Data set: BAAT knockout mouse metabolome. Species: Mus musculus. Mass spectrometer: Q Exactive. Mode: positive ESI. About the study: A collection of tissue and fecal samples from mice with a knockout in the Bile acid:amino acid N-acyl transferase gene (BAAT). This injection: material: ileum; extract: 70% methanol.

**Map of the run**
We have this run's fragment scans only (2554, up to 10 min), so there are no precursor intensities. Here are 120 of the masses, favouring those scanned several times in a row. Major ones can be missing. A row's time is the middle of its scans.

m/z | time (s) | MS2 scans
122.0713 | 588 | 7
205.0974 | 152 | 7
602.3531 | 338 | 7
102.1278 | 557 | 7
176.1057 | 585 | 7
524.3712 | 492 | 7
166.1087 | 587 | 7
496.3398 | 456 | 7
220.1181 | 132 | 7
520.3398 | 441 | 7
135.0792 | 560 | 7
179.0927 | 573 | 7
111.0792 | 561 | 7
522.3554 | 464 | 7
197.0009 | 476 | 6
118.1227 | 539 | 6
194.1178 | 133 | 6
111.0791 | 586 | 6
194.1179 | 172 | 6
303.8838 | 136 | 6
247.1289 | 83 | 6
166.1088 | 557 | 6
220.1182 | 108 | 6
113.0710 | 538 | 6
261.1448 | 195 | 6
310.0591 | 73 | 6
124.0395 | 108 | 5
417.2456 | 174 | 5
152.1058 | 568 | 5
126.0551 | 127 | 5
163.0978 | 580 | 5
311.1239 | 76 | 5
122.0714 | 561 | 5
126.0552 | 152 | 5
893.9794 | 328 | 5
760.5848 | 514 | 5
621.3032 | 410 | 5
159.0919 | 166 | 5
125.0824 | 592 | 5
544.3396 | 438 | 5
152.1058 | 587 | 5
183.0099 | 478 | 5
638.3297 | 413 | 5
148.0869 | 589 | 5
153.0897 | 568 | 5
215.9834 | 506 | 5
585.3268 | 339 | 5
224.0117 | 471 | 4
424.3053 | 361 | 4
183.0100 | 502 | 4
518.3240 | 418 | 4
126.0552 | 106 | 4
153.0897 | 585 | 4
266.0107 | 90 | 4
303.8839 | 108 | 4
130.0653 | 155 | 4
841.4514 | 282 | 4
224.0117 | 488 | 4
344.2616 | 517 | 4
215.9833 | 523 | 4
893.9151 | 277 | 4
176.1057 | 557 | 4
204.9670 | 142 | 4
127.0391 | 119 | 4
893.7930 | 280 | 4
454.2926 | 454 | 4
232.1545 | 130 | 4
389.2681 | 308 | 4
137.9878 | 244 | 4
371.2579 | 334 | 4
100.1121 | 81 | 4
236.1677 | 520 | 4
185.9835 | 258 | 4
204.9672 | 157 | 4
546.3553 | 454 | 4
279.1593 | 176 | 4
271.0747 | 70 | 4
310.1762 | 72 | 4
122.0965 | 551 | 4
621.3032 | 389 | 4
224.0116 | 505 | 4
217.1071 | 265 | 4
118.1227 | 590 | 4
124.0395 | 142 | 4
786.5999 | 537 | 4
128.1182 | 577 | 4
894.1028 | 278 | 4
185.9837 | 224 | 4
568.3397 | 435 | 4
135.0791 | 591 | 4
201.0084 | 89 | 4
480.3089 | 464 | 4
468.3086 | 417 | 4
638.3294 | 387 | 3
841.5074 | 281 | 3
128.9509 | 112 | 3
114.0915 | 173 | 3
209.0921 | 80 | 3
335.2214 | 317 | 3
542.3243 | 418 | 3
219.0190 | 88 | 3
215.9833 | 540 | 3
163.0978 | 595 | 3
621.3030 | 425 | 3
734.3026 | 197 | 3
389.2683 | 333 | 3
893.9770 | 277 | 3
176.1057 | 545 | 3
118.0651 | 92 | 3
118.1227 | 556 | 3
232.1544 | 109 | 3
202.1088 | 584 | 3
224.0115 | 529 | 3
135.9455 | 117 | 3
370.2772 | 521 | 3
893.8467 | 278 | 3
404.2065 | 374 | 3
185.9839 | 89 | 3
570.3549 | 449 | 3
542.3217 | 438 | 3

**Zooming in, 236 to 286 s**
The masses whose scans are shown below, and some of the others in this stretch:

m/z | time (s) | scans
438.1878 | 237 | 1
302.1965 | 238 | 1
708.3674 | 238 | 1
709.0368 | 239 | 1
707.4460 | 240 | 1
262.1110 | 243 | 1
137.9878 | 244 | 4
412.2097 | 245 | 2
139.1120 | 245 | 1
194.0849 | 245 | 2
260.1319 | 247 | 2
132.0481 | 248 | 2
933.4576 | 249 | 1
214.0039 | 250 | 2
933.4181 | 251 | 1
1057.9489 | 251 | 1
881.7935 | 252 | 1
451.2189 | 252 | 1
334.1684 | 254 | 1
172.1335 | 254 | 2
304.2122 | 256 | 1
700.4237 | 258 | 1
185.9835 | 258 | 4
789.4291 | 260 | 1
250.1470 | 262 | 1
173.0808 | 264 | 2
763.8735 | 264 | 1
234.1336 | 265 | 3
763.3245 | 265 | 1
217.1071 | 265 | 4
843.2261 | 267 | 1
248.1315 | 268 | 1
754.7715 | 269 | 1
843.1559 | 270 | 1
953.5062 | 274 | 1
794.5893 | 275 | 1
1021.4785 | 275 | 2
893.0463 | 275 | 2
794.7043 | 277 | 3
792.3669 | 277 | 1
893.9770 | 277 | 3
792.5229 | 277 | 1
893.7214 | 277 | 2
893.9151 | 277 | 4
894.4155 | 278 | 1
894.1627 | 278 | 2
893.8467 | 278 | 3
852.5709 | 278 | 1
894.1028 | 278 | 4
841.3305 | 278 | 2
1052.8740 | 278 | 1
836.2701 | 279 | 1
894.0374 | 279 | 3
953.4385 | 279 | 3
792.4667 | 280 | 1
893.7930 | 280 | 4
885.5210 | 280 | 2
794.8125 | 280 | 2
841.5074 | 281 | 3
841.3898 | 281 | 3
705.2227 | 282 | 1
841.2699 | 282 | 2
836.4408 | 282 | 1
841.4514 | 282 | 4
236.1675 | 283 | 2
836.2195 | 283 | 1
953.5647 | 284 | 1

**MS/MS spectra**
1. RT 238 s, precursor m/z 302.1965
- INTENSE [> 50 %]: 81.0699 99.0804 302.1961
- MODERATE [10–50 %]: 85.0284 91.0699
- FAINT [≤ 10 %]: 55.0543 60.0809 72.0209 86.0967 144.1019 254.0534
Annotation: Composition C15H28NO5+; not identified further. (p = 0.99).
Assigned peaks:
  302.1961 = precursor
  144.1019 = C7H14NO2+ loss of C8H14O3
  99.0804 = C6H11O+
  86.0967 = C5H12N+
  85.0284 = C4H5O2+
  81.0699 = C6H9+
  60.0809 = C3H10N+
  55.0543 = C4H7+

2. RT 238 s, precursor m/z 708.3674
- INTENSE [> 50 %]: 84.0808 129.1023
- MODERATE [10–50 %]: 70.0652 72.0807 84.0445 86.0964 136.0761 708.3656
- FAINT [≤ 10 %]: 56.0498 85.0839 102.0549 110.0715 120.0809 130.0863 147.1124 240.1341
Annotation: Level 4: C40H46FN7O4 | [M+H]+.
Assigned peaks:
  708.3656 = precursor
  240.1341 = C11H18N3O3+
  147.1124 = C6H15N2O2+
  130.0863 = C6H12NO2+
  129.1023 = C6H13N2O+
  120.0809 = C8H10N+
  102.0549 = C4H8NO2+
  86.0964 = C5H12N+
  84.0808 = C5H10N+
  84.0445 = C4H6NO+
  72.0807 = C4H10N+
  70.0652 = C4H8N+
  56.0498 = C3H6N+

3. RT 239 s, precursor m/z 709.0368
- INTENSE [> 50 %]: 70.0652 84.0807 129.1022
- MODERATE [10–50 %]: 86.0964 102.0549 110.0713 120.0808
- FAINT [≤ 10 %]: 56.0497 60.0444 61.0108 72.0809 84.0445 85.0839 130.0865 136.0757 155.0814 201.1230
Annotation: Small ions: 155.0814 C7H11N2O2+, 136.0757 C8H10NO+, 130.0865 C6H12NO2+, 129.1022 C6H13N2O+, 120.0808 C8H10N+, 110.0713 C5H8N3+, 102.0549 C4H8NO2+, 86.0964 C5H12N+, 84.0807 C5H10N+, 84.0445 C4H6NO+, 72.0809 C4H10N+, 70.0652 C4H8N+, 56.0497 C3H6N+. Possible markers: 120.0808 (phenylalanine immonium), 86.0964 (leucine or isoleucine immonium), 84.0807 (lysine or pipecolate immonium).

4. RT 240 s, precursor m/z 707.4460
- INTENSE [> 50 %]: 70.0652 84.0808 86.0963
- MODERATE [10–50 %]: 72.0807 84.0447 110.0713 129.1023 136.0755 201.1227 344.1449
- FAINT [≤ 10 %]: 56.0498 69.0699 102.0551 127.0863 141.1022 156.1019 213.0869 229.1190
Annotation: Small ions: 156.1019 C8H14NO2+, 141.1022 C7H13N2O+, 136.0755 C8H10NO+, 129.1023 C6H13N2O+, 127.0863 C6H11N2O+, 110.0713 C5H8N3+, 102.0551 C4H8NO2+, 86.0963 C5H12N+, 84.0808 C5H10N+, 84.0447 C4H6NO+, 72.0807 C4H10N+, 70.0652 C4H8N+, 69.0699 C5H9+, 56.0498 C3H6N+. Possible markers: 136.0755 (tyrosine immonium), 86.0963 (leucine or isoleucine immonium), 84.0808 (lysine or pipecolate immonium).

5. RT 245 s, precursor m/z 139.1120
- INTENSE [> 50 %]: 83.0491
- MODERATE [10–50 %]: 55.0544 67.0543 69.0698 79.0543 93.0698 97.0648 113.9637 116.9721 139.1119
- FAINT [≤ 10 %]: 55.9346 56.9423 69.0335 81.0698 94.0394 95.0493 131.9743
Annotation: Composition C9H15O+; not identified further. May be an in-source fragment. (p = 1.00).
Assigned peaks:
  139.1119 = precursor
  97.0648 = C6H9O+ loss of C3H6
  95.0493 = C6H7O+ loss of C3H8
  93.0698 = C7H9+ loss of C2H6O
  83.0491 = C5H7O+ loss of C4H8
  81.0698 = C6H9+ loss of C3H6O
  79.0543 = C6H7+ loss of C3H8O
  69.0698 = C5H9+ loss of C4H6O
  69.0335 = C4H5O+ loss of C5H10
  67.0543 = C5H7+ loss of C4H8O
  55.0544 = C4H7+ loss of C5H8O

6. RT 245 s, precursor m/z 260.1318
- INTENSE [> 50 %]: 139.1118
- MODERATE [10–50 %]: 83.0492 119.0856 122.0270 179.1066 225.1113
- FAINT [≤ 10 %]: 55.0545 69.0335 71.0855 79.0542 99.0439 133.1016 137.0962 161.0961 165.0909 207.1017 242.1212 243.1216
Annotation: Likely formula C12H21NO3S ([M+H]+, ion C12H22NO3S+). (p = 0.71).
Assigned peaks:
  242.1212 = C12H20NO2S+ loss of H2O
  179.1066 = C11H15O2+
  165.0909 = C10H13O2+
  161.0961 = C11H13O+
  139.1118 = C9H15O+ loss of C3H7NO2S
  137.0962 = C9H13O+ loss of C3H9NO2S
  133.1016 = C10H13+
  122.0270 = C3H8NO2S+ loss of C9H14O
  119.0856 = C9H11+
  99.0439 = C5H7O2+ loss of C7H15NOS
  83.0492 = C5H7O+ loss of C7H15NO2S
  79.0542 = C6H7+ loss of C6H15NO3S
  71.0855 = C5H11+ loss of C7H11NO3S
  69.0335 = C4H5O+ loss of C8H17NO2S
  55.0545 = C4H7+

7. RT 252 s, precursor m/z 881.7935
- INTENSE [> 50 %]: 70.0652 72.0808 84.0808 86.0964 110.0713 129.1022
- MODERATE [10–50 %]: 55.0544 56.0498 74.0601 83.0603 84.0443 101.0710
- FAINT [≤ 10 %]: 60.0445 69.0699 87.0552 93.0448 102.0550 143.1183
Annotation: Small ions: 143.1183 C7H15N2O+, 129.1022 C6H13N2O+, 110.0713 C5H8N3+, 102.0550 C4H8NO2+, 101.0710 C4H9N2O+, 93.0448 C5H5N2+, 87.0552 C3H7N2O+, 86.0964 C5H12N+, 84.0808 C5H10N+, 84.0443 C4H6NO+, 83.0603 C4H7N2+, 74.0601 C3H8NO+, 72.0808 C4H10N+, 70.0652 C4H8N+, 69.0699 C5H9+, 60.0445 C2H6NO+, 56.0498 C3H6N+, 55.0544 C4H7+. Possible markers: 110.0713 (histidine immonium), 86.0964 (leucine or isoleucine immonium), 84.0808 (lysine or pipecolate immonium).

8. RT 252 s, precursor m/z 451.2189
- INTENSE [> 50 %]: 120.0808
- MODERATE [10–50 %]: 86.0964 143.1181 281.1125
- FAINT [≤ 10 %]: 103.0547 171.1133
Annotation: Likely formula C21H30N4O7 ([M+H]+, ion C21H31N4O7+). (p = 0.98). Likely class: Polypeptides.
Assigned peaks:
  281.1125 = C13H17N2O5+ loss of C8H14N2O2
  171.1133 = C8H15N2O2+
  143.1181 = C7H15N2O+
  120.0808 = C8H10N+
  103.0547 = C8H7+
  86.0964 = C5H12N+

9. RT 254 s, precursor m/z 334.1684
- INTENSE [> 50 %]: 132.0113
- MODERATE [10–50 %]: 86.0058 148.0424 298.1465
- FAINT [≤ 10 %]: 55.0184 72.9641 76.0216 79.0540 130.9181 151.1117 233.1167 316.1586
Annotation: Likely formula C15H27NO5S ([M+H]+, ion C15H28NO5S+). (p = 0.79).
Assigned peaks:
  316.1586 = C15H26NO4S+ loss of H2O
  298.1465 = C15H24NO3S+ loss of 2 H2O
  233.1167 = C14H17O3+
  151.1117 = C10H15O+ loss of C5H13NO4S
  148.0424 = C5H10NO2S+ loss of C10H18O3
  132.0113 = C4H6NO2S+
  86.0058 = C3H4NS+
  79.0540 = C6H7+
  76.0216 = C2H6NS+
  55.0184 = C3H3O+

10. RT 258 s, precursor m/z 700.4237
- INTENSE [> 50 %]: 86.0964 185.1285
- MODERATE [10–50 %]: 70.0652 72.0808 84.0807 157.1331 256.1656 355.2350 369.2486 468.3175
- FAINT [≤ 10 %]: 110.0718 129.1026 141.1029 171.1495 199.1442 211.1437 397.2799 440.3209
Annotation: Likely formula C32H57N7O10 ([M+H]+, ion C32H58N7O10+). (p = 0.92).
Assigned peaks:
  440.3209 = C21H46NO8+
  355.2350 = C17H31N4O4+
  256.1656 = C12H22N3O3+
  211.1437 = C11H19N2O2+
  199.1442 = C10H19N2O2+
  185.1285 = C9H17N2O2+
  171.1495 = C9H19N2O+
  157.1331 = C8H17N2O+
  141.1029 = C7H13N2O+
  129.1026 = C6H13N2O+
  110.0718 = C5H8N3+
  86.0964 = C5H12N+
  84.0807 = C5H10N+
  72.0808 = C4H10N+
  70.0652 = C4H8N+

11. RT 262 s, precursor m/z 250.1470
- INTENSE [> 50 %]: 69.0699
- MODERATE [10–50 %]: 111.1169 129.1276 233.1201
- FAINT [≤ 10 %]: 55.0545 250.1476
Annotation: Composition C11H24NO3S+; not identified further. (p = 1.00).
Assigned peaks:
  250.1476 = precursor
  233.1201 = C11H21O3S+ loss of NH3
  129.1276 = C8H17O+ loss of C3H7NO2S
  111.1169 = C8H15+ loss of C3H9NO3S
  69.0699 = C5H9+ loss of C6H15NO3S
  55.0545 = C4H7+ loss of C7H17NO3S

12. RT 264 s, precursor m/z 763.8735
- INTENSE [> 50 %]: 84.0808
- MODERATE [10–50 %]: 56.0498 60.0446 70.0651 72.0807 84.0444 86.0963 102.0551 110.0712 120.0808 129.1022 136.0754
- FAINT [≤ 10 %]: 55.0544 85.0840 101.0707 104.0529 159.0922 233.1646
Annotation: Small ions: 159.0922 C10H11N2+, 136.0754 C8H10NO+, 129.1022 C6H13N2O+, 120.0808 C8H10N+, 110.0712 C5H8N3+, 102.0551 C4H8NO2+, 101.0707 C4H9N2O+, 86.0963 C5H12N+, 84.0808 C5H10N+, 84.0444 C4H6NO+, 72.0807 C4H10N+, 70.0651 C4H8N+, 60.0446 C2H6NO+, 56.0498 C3H6N+, 55.0544 C4H7+. Possible markers: 136.0754 (tyrosine immonium), 120.0808 (phenylalanine immonium), 110.0712 (histidine immonium).

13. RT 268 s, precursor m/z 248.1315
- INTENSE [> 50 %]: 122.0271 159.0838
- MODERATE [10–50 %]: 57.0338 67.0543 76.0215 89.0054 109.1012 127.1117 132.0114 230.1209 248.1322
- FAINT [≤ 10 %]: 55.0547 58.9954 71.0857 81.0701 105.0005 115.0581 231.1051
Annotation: Likely formula C11H21NO3S ([M+H]+, ion C11H22NO3S+). (p = 0.98). Likely class: Carboxylic acids and derivatives.
Assigned peaks:
  248.1322 = precursor
  231.1051 = C11H19O3S+ loss of NH3
  230.1209 = C11H20NO2S+ loss of H2O
  159.0838 = C8H15OS+ loss of C3H7NO2
  132.0114 = C4H6NO2S+ loss of C7H16O
  127.1117 = C8H15O+ loss of C3H7NO2S
  122.0271 = C3H8NO2S+ loss of C8H14O
  115.0581 = C6H11S+ loss of C5H11NO3
  109.1012 = C8H13+ loss of C3H9NO3S
  105.0005 = C3H5O2S+ loss of C8H17NO
  89.0054 = C3H5OS+ loss of C8H17NO2
  81.0701 = C6H9+ loss of C5H13NO3S
  76.0215 = C2H6NS+ loss of C9H16O3
  71.0857 = C5H11+ loss of C6H11NO3S
  67.0543 = C5H7+ loss of C6H15NO3S
  58.9954 = C2H3S+ loss of C9H19NO3
  57.0338 = C3H5O+ loss of C8H17NO2S
  55.0547 = C4H7+ loss of C7H15NO3S
Chance of each structure for C11H21NO3S [M+H]+:
  16% CCCCCC(=O)CCSCC(N)C(=O)O (in silico)
  84% none of these

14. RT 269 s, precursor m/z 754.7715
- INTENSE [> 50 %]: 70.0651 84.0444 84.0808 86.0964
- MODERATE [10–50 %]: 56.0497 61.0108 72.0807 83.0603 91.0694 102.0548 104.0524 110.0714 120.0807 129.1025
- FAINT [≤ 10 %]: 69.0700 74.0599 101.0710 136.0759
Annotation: Small ions: 136.0759 C8H10NO+, 129.1025 C6H13N2O+, 120.0807 C8H10N+, 110.0714 C5H8N3+, 102.0548 C4H8NO2+, 101.0710 C4H9N2O+, 86.0964 C5H12N+, 84.0808 C5H10N+, 84.0444 C4H6NO+, 83.0603 C4H7N2+, 74.0599 C3H8NO+, 72.0807 C4H10N+, 70.0651 C4H8N+, 69.0700 C5H9+, 56.0497 C3H6N+. Possible markers: 120.0807 (phenylalanine immonium), 110.0714 (histidine immonium), 86.0964 (leucine or isoleucine immonium).

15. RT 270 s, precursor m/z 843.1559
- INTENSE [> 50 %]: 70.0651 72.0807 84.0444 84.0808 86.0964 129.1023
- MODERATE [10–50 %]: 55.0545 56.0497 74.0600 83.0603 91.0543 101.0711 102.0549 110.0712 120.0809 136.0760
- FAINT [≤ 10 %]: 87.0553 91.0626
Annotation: Small ions: 136.0760 C8H10NO+, 129.1023 C6H13N2O+, 120.0809 C8H10N+, 110.0712 C5H8N3+, 102.0549 C4H8NO2+, 101.0711 C4H9N2O+, 91.0543 C7H7+, 87.0553 C3H7N2O+, 86.0964 C5H12N+, 84.0808 C5H10N+, 84.0444 C4H6NO+, 83.0603 C4H7N2+, 74.0600 C3H8NO+, 72.0807 C4H10N+, 70.0651 C4H8N+, 56.0497 C3H6N+, 55.0545 C4H7+. Possible markers: 136.0760 (tyrosine immonium), 120.0809 (phenylalanine immonium), 110.0712 (histidine immonium).

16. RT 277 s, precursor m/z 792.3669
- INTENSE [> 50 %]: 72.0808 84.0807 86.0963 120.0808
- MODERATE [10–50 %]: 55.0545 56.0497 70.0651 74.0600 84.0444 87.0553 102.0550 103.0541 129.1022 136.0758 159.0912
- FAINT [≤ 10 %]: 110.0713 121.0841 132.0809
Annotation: Small ions: 159.0912 C10H11N2+, 136.0758 C8H10NO+, 132.0809 C9H10N+, 129.1022 C6H13N2O+, 120.0808 C8H10N+, 110.0713 C5H8N3+, 103.0541 C8H7+, 102.0550 C4H8NO2+, 87.0553 C3H7N2O+, 86.0963 C5H12N+, 84.0807 C5H10N+, 84.0444 C4H6NO+, 74.0600 C3H8NO+, 72.0808 C4H10N+, 70.0651 C4H8N+, 56.0497 C3H6N+, 55.0545 C4H7+. Possible markers: 136.0758 (tyrosine immonium), 120.0808 (phenylalanine immonium), 86.0963 (leucine or isoleucine immonium).

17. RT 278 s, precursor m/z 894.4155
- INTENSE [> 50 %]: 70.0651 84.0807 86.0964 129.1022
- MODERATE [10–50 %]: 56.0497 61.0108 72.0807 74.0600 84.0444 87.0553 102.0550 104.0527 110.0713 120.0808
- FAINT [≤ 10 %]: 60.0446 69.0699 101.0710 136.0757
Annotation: Small ions: 136.0757 C8H10NO+, 129.1022 C6H13N2O+, 120.0808 C8H10N+, 110.0713 C5H8N3+, 102.0550 C4H8NO2+, 101.0710 C4H9N2O+, 87.0553 C3H7N2O+, 86.0964 C5H12N+, 84.0807 C5H10N+, 84.0444 C4H6NO+, 74.0600 C3H8NO+, 72.0807 C4H10N+, 70.0651 C4H8N+, 69.0699 C5H9+, 60.0446 C2H6NO+, 56.0497 C3H6N+. Possible markers: 120.0808 (phenylalanine immonium), 110.0713 (histidine immonium), 86.0964 (leucine or isoleucine immonium).

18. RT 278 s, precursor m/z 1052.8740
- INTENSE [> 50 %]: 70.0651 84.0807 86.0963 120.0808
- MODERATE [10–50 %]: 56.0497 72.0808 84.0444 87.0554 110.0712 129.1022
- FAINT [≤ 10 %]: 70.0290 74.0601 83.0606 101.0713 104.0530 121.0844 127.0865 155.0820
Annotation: Small ions: 155.0820 C7H11N2O2+, 129.1022 C6H13N2O+, 127.0865 C6H11N2O+, 120.0808 C8H10N+, 110.0712 C5H8N3+, 101.0713 C4H9N2O+, 87.0554 C3H7N2O+, 86.0963 C5H12N+, 84.0807 C5H10N+, 84.0444 C4H6NO+, 83.0606 C4H7N2+, 74.0601 C3H8NO+, 72.0808 C4H10N+, 70.0651 C4H8N+, 70.0290 C3H4NO+, 56.0497 C3H6N+. Possible markers: 120.0808 (phenylalanine immonium), 110.0712 (histidine immonium), 86.0963 (leucine or isoleucine immonium).

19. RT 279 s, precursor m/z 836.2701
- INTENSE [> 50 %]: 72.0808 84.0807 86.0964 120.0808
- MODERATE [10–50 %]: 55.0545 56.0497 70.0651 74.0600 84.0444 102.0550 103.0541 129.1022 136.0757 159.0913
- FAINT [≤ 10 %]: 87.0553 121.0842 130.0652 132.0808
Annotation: Small ions: 159.0913 C10H11N2+, 136.0757 C8H10NO+, 132.0808 C9H10N+, 130.0652 C9H8N+, 129.1022 C6H13N2O+, 120.0808 C8H10N+, 103.0541 C8H7+, 102.0550 C4H8NO2+, 87.0553 C3H7N2O+, 86.0964 C5H12N+, 84.0807 C5H10N+, 84.0444 C4H6NO+, 74.0600 C3H8NO+, 72.0808 C4H10N+, 70.0651 C4H8N+, 56.0497 C3H6N+, 55.0545 C4H7+. Possible markers: 159.0913 (tryptophan immonium), 136.0757 (tyrosine immonium), 120.0808 (phenylalanine immonium).

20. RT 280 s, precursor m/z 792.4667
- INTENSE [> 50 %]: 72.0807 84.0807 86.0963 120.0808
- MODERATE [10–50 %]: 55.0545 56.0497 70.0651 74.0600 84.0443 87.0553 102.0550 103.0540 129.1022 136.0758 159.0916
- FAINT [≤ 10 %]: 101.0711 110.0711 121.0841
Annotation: Small ions: 159.0916 C10H11N2+, 136.0758 C8H10NO+, 129.1022 C6H13N2O+, 120.0808 C8H10N+, 110.0711 C5H8N3+, 103.0540 C8H7+, 102.0550 C4H8NO2+, 101.0711 C4H9N2O+, 87.0553 C3H7N2O+, 86.0963 C5H12N+, 84.0807 C5H10N+, 84.0443 C4H6NO+, 74.0600 C3H8NO+, 72.0807 C4H10N+, 70.0651 C4H8N+, 56.0497 C3H6N+, 55.0545 C4H7+. Possible markers: 159.0916 (tryptophan immonium), 136.0758 (tyrosine immonium), 120.0808 (phenylalanine immonium).

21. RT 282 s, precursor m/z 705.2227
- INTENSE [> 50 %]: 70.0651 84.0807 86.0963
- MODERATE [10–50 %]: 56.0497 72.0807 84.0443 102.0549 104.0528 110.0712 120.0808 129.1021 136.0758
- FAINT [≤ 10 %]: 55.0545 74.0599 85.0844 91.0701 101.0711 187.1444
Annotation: Small ions: 136.0758 C8H10NO+, 129.1021 C6H13N2O+, 120.0808 C8H10N+, 110.0712 C5H8N3+, 102.0549 C4H8NO2+, 101.0711 C4H9N2O+, 86.0963 C5H12N+, 84.0807 C5H10N+, 84.0443 C4H6NO+, 74.0599 C3H8NO+, 72.0807 C4H10N+, 70.0651 C4H8N+, 56.0497 C3H6N+, 55.0545 C4H7+. Possible markers: 110.0712 (histidine immonium), 86.0963 (leucine or isoleucine immonium), 84.0807 (lysine or pipecolate immonium).

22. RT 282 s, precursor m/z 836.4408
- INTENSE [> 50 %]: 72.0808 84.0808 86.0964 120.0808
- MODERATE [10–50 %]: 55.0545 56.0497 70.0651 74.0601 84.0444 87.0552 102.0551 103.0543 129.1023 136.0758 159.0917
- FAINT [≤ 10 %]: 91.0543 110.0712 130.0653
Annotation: Small ions: 159.0917 C10H11N2+, 136.0758 C8H10NO+, 130.0653 C9H8N+, 129.1023 C6H13N2O+, 120.0808 C8H10N+, 110.0712 C5H8N3+, 103.0543 C8H7+, 102.0551 C4H8NO2+, 91.0543 C7H7+, 87.0552 C3H7N2O+, 86.0964 C5H12N+, 84.0808 C5H10N+, 84.0444 C4H6NO+, 74.0601 C3H8NO+, 72.0808 C4H10N+, 70.0651 C4H8N+, 56.0497 C3H6N+, 55.0545 C4H7+. Possible markers: 159.0917 (tryptophan immonium), 136.0758 (tyrosine immonium), 120.0808 (phenylalanine immonium).

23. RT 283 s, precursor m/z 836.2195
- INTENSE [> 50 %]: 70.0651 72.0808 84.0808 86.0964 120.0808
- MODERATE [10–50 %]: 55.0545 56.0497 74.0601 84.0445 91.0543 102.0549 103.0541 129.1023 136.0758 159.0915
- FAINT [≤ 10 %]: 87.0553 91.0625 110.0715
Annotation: Small ions: 159.0915 C10H11N2+, 136.0758 C8H10NO+, 129.1023 C6H13N2O+, 120.0808 C8H10N+, 110.0715 C5H8N3+, 103.0541 C8H7+, 102.0549 C4H8NO2+, 91.0543 C7H7+, 87.0553 C3H7N2O+, 86.0964 C5H12N+, 84.0808 C5H10N+, 84.0445 C4H6NO+, 74.0601 C3H8NO+, 72.0808 C4H10N+, 70.0651 C4H8N+, 56.0497 C3H6N+, 55.0545 C4H7+. Possible markers: 136.0758 (tyrosine immonium), 120.0808 (phenylalanine immonium), 86.0964 (leucine or isoleucine immonium).

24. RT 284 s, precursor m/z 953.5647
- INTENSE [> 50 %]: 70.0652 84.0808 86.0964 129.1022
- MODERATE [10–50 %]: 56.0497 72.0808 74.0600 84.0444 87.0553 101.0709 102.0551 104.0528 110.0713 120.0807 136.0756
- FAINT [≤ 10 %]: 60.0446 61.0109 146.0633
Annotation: Small ions: 136.0756 C8H10NO+, 129.1022 C6H13N2O+, 120.0807 C8H10N+, 110.0713 C5H8N3+, 102.0551 C4H8NO2+, 101.0709 C4H9N2O+, 87.0553 C3H7N2O+, 86.0964 C5H12N+, 84.0808 C5H10N+, 84.0444 C4H6NO+, 74.0600 C3H8NO+, 72.0808 C4H10N+, 70.0652 C4H8N+, 60.0446 C2H6NO+, 56.0497 C3H6N+. Possible markers: 120.0807 (phenylalanine immonium), 86.0964 (leucine or isoleucine immonium), 84.0808 (lysine or pipecolate immonium).

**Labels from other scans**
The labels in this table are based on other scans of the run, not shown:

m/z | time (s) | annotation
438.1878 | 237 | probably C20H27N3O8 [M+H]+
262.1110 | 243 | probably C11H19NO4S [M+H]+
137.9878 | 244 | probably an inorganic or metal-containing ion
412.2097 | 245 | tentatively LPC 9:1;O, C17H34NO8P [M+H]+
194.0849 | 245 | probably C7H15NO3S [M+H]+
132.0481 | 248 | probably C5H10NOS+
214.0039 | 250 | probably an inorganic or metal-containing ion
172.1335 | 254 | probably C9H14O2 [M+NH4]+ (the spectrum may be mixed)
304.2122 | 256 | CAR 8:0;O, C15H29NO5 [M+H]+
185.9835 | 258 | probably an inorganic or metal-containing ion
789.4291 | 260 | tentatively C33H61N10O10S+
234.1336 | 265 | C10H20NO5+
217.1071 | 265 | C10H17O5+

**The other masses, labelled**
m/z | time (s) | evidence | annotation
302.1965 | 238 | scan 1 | C15H28NO5+
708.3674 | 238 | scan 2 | probably C40H46FN7O4 [M+H]+
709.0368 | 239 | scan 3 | not assigned
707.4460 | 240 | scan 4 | not assigned
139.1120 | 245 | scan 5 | C9H15O+
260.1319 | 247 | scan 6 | probably C12H21NO3S [M+H]+
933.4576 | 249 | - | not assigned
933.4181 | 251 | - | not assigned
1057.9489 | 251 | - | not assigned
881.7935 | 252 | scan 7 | not assigned
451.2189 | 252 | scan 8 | probably C21H30N4O7 [M+H]+
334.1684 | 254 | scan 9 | probably C15H27NO5S [M+H]+
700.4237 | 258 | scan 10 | probably C32H57N7O10 [M+H]+
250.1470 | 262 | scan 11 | C11H24NO3S+
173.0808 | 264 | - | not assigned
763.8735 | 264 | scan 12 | not assigned
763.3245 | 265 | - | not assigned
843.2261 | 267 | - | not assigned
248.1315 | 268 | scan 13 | probably C11H21NO3S [M+H]+
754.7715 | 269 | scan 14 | not assigned
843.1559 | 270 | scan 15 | not assigned
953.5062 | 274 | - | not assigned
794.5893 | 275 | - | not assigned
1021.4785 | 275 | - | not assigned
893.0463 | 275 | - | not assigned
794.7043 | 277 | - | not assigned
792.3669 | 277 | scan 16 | not assigned
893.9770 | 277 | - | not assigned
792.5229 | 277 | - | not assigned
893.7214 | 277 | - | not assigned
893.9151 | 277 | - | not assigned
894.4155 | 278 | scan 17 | not assigned
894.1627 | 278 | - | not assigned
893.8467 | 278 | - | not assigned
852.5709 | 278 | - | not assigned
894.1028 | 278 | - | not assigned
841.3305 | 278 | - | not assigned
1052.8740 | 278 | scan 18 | not assigned
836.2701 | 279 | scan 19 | not assigned
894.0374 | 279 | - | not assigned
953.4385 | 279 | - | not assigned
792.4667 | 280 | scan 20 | not assigned
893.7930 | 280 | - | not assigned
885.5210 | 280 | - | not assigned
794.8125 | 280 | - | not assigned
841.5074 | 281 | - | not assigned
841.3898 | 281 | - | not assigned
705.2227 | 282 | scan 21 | not assigned
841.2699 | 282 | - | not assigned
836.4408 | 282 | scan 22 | not assigned
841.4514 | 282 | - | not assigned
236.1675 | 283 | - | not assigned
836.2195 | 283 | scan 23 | not assigned
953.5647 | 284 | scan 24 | not assigned